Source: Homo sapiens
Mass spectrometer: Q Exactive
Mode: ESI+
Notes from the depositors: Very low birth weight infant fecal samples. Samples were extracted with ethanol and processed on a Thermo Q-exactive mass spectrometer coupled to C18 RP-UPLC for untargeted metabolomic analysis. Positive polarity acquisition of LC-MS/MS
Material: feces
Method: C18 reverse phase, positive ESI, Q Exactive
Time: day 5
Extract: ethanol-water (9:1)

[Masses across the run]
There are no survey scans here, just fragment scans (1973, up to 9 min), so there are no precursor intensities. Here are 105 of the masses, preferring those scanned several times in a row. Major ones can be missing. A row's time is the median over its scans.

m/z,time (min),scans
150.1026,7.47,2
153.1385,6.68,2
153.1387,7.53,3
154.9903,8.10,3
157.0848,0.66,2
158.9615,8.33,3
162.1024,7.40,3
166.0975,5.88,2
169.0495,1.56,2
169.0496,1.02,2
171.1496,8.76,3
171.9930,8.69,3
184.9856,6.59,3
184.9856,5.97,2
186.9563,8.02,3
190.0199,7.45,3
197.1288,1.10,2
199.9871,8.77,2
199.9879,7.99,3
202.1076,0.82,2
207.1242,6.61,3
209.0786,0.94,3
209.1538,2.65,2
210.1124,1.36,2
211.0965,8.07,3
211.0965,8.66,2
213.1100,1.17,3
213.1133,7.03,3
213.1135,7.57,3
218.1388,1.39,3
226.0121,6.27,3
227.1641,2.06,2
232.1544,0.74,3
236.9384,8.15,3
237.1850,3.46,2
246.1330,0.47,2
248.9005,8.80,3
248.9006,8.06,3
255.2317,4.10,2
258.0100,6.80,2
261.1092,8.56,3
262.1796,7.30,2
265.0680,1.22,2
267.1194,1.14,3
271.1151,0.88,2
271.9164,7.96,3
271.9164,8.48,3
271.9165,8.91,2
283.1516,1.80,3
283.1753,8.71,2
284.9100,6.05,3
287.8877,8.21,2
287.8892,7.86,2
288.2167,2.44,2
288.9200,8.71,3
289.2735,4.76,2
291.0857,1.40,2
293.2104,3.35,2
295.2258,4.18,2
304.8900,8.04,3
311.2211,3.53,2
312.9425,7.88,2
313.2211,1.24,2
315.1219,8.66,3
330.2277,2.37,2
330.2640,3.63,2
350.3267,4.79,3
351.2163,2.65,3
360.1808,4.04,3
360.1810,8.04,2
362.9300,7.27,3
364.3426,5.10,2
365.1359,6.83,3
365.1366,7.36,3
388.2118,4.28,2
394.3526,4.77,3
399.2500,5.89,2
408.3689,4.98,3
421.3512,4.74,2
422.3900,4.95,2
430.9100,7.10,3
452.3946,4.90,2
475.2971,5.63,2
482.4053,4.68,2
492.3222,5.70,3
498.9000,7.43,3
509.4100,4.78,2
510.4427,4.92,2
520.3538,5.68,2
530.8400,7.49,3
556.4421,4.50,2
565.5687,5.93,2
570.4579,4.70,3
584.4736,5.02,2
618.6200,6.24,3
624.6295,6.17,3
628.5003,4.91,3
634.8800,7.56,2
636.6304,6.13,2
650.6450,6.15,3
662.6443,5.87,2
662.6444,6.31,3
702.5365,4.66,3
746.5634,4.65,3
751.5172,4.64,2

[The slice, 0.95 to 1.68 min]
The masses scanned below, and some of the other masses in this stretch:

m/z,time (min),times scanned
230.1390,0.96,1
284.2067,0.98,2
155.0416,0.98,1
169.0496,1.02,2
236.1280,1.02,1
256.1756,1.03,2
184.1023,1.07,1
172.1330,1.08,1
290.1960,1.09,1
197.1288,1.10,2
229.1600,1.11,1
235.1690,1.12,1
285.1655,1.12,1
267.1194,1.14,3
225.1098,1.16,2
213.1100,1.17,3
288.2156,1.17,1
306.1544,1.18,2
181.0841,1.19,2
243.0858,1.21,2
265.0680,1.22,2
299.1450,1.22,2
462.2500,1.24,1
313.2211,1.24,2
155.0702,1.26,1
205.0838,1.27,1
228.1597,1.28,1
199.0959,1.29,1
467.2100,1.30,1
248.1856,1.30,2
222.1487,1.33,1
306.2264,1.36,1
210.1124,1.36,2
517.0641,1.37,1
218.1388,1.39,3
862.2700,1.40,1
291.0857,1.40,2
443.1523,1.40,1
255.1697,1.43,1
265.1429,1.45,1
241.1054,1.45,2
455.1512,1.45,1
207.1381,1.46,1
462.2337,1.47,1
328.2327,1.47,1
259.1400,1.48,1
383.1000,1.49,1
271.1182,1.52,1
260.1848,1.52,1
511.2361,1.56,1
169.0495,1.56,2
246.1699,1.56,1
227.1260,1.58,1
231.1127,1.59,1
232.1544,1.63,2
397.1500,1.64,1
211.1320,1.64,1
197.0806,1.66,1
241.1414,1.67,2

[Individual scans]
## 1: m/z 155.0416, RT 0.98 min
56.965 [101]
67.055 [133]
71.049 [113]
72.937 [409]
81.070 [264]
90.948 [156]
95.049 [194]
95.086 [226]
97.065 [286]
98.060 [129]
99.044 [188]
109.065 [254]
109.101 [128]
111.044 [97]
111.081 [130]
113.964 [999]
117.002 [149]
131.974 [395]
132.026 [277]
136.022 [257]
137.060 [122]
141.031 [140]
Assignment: Low-mass fragments fit 81.070 C6H9+.

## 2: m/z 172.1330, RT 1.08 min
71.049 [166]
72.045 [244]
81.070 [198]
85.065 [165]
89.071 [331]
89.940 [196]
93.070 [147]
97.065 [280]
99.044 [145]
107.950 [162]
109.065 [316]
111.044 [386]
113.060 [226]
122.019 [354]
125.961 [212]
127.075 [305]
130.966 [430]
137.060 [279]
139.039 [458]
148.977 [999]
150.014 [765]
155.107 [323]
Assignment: Fragments: 155.107 C9H15O2+, 127.075 C7H11O2+, 109.065 C7H9O+, 97.065 C6H9O+. Ion formula probably C9H18NO2+. Some main peaks are unassigned, so the spectrum may be mixed.

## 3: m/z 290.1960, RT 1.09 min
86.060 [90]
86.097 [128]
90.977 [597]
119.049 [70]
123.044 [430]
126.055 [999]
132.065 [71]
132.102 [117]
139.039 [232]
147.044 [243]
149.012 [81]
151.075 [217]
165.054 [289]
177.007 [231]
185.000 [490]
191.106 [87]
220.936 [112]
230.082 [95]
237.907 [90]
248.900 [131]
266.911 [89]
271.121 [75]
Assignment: Ion formula probably C14H28NO5+. This scan alone may not settle the call. Estimated probability 0.81.

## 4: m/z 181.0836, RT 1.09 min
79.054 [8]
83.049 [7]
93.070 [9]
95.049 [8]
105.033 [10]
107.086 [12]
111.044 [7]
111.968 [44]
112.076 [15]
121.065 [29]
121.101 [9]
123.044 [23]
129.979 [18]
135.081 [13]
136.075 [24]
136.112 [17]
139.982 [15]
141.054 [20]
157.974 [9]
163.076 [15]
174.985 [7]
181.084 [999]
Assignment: Ion formula probably C8H14NaO3+. This scan alone may not settle the call.

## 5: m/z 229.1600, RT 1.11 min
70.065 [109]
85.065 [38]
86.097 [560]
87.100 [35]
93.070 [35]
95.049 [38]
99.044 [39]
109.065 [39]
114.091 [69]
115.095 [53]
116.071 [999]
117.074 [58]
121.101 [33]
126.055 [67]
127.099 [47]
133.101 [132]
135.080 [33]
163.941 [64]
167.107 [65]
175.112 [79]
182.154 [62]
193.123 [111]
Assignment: Low-mass fragments fit 133.101 C10H13+.

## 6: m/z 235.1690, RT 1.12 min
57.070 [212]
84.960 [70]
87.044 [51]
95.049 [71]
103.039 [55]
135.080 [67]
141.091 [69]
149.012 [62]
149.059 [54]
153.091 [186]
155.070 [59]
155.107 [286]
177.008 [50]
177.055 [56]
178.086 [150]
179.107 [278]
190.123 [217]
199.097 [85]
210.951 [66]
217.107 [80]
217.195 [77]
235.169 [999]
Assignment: Likely formula C15H22O2 ([M+H]+, ion C15H23O2+). Estimated probability 0.88.
Candidates for C15H22O2 [M+H]+, with the chance of each:
  3,5-Di-tert-butylsalicylaldehyde, CC(C)(C)c1cc(C=O)c(O)c(C(C)(C)C)c1 (0.07)
  3,5-Ditert-butyl-4-hydroxybenzaldehyde, CC(C)(C)c1cc(C=O)cc(C(C)(C)C)c1O (0.05)
  other (0.88)

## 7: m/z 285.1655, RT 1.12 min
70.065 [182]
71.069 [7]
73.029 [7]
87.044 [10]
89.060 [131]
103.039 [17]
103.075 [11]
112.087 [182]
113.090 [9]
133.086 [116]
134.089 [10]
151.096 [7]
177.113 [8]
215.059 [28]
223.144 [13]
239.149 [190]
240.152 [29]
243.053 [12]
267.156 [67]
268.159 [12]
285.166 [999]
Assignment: Mass differences fit H2O to 267.156. Low-mass fragments fit 103.039 C4H7O3+, 89.060 C4H9O2+, 87.044 C4H7O2+, 70.065 C4H8N+.

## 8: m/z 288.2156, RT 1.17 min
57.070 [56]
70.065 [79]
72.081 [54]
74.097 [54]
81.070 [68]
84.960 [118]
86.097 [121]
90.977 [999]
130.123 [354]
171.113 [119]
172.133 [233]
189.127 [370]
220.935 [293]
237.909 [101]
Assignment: Ion formula probably C15H30NO4+. This scan alone may not settle the call. Some main peaks are unassigned, so the spectrum may be mixed.

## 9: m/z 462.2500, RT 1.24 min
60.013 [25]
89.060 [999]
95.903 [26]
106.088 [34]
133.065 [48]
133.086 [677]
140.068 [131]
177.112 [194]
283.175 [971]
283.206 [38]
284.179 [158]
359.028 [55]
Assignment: Formula candidates: C25H36NO7+, score 0.40. Low-mass fragments fit 89.060 C4H9O2+.

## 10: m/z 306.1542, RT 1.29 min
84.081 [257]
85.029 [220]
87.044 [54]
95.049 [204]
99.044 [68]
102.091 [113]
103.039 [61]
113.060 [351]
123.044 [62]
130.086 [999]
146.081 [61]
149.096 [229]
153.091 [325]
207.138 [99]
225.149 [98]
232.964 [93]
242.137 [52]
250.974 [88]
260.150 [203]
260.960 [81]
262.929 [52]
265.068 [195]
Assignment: Ion formula probably C13H24NO7+. Estimated probability 0.73.

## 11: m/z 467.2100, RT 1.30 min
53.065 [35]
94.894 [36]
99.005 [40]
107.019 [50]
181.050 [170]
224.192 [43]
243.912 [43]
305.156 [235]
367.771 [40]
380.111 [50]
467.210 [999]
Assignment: Ion formula probably C18H36NaO12+. This scan alone may not settle the call. Estimated probability 0.70.
Candidates for C18H36O12 [M+Na]+, with the chance of each:
  OCCOCCOCCOCCOCCOCCOC1OC(CO)C(O)C(O)C1O (in silico) (0.10)
  other (0.90)

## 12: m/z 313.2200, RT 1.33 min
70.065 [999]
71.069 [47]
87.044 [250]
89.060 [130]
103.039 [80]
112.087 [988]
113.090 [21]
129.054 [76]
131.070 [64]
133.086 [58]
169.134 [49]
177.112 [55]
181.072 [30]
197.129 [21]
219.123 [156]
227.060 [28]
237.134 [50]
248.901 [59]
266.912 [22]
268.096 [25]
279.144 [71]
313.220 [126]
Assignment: Low-mass fragments fit 103.039 C4H7O3+, 89.060 C4H9O2+, 87.044 C4H7O2+, 70.065 C4H8N+.

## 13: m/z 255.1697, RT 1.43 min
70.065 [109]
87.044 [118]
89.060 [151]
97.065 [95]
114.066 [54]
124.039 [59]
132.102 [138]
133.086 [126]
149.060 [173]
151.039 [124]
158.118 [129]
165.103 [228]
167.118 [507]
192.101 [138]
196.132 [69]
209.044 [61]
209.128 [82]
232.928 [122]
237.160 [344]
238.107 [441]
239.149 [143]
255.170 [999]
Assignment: Ion formula probably C13H23N2O3+. Estimated probability 0.59.

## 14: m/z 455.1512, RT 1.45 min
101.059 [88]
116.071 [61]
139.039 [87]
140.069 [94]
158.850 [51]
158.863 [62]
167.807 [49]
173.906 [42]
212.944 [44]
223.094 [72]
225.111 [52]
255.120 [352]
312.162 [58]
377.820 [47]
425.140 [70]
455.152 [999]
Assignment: Mass differences fit CH2O to 425.140. Low-mass fragments fit 116.071 C5H10NO2+.

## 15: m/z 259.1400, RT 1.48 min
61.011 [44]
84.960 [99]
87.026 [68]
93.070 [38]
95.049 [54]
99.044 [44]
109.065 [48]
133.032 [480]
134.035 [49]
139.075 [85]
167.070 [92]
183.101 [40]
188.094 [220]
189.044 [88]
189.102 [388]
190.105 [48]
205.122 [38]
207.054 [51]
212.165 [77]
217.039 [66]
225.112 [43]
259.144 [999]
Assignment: Low-mass fragments fit 93.070 C7H9+.

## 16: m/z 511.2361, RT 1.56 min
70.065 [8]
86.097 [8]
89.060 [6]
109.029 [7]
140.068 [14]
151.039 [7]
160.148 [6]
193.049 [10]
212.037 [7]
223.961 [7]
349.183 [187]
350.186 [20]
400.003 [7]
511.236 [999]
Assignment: Likely formula C20H40O13 ([M+Na]+, ion C20H40NaO13+). Another ion of the same compound would help confirm this. Estimated probability 0.90.

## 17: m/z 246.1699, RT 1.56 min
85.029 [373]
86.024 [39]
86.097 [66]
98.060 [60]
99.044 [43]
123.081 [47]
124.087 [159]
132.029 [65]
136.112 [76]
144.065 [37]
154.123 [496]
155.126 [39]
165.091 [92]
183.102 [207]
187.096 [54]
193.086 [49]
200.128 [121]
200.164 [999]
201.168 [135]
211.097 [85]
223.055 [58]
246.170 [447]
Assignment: The ion is C12H24NO4+. Estimated probability 0.99.

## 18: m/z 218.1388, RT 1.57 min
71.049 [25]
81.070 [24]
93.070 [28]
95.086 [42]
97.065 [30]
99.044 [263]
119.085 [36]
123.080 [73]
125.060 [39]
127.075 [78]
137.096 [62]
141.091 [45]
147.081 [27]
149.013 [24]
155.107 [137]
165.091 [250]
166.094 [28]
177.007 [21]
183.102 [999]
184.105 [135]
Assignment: Likely formula C10H16O4 ([M+NH4]+, ion C10H20NO4+). Estimated probability 0.99.
Candidates for C10H16O4 [M+NH4]+, with the chance of each:
  6,9-dioxo-decanoic acid, CC(=O)CCC(=O)CCCCC(=O)O (0.18)
  other (0.82)

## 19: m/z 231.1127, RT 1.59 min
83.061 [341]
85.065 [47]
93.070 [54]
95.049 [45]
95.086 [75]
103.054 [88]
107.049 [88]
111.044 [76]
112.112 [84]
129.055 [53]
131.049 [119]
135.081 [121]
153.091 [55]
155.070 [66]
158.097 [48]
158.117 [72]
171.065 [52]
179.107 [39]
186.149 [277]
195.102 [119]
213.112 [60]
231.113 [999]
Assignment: Fragment formulas: 135.081 C9H11O+, 131.049 C9H7O+, 83.061 C4H7N2+. Likely formula C13H14N2O2 ([M+H]+, ion C13H15N2O2+). Estimated probability 0.84.
Candidates for C13H14N2O2 [M+H]+, with the chance of each:
  2-(2-methylimidazol-1-yl)-3-phenylpropanoic acid, Cc1nccn1C(Cc1ccccc1)C(=O)O (0.12)
  other (0.88)

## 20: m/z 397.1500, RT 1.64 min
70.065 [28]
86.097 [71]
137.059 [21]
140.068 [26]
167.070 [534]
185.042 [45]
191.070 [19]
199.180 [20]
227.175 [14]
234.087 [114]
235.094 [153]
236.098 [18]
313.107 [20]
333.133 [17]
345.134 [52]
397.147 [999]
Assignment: Low-mass fragments fit 86.097 C5H12N+, 70.065 C4H8N+.

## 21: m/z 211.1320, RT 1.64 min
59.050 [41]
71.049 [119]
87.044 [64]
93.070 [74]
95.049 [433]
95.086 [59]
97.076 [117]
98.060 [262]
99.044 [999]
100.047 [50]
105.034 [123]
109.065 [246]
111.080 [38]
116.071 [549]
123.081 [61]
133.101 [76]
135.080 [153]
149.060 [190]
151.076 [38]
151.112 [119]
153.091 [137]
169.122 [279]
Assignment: The ion is C12H19O3+. Estimated probability 1.00.

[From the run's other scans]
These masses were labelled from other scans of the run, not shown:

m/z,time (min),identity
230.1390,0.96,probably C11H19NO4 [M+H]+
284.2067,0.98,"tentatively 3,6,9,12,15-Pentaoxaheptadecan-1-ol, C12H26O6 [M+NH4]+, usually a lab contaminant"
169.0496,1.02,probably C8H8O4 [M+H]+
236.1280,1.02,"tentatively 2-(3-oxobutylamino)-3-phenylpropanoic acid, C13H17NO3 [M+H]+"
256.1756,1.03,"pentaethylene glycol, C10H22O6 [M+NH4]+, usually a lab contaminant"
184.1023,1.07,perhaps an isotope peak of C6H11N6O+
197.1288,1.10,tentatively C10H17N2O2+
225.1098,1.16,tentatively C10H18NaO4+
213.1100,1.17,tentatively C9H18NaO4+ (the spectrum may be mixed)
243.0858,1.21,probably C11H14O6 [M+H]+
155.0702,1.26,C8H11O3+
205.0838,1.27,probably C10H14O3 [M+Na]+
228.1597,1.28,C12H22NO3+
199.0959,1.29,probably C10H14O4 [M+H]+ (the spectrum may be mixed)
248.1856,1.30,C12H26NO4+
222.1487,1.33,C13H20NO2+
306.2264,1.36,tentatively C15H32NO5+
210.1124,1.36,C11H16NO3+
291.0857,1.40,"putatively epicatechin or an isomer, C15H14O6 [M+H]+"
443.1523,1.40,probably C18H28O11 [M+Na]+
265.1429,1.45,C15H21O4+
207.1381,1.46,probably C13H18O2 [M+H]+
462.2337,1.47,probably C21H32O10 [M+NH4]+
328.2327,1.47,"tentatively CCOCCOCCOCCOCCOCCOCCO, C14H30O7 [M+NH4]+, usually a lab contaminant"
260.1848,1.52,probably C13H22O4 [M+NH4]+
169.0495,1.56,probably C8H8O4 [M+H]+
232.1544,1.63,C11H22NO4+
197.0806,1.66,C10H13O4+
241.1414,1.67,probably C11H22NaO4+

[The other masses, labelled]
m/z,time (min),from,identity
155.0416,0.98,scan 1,unknown
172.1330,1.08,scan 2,tentatively C9H18NO2+ (the spectrum may be mixed)
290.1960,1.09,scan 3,tentatively C14H28NO5+
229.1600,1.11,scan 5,unknown
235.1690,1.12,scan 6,probably C15H22O2 [M+H]+
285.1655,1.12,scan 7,unknown
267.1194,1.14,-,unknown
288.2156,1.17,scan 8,tentatively C15H30NO4+ (the spectrum may be mixed)
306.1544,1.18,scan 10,tentatively C13H24NO7+
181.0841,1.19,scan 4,tentatively C8H14NaO3+
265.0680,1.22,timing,probably [M+Na]+ of the molecule that gives 243.0858 (C11H14O6)
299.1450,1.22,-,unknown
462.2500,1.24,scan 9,unknown
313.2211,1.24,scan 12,unknown
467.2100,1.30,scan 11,tentatively C18H36NaO12+
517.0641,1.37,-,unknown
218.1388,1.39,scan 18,probably C10H16O4 [M+NH4]+
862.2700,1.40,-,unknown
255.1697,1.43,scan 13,tentatively C13H23N2O3+
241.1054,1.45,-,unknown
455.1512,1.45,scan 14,unknown
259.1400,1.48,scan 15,unknown
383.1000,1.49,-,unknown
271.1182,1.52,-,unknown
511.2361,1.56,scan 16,probably C20H40O13 [M+Na]+
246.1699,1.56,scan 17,C12H24NO4+
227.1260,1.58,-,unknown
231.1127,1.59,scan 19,probably C13H14N2O2 [M+H]+
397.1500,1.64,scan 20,unknown
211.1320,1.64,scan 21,C12H19O3+

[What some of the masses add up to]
- At 1.21 min, 2 masses probably come from one molecule, C11H14O6: 243.0858 [M+H]+ and 265.0680 [M+Na]+.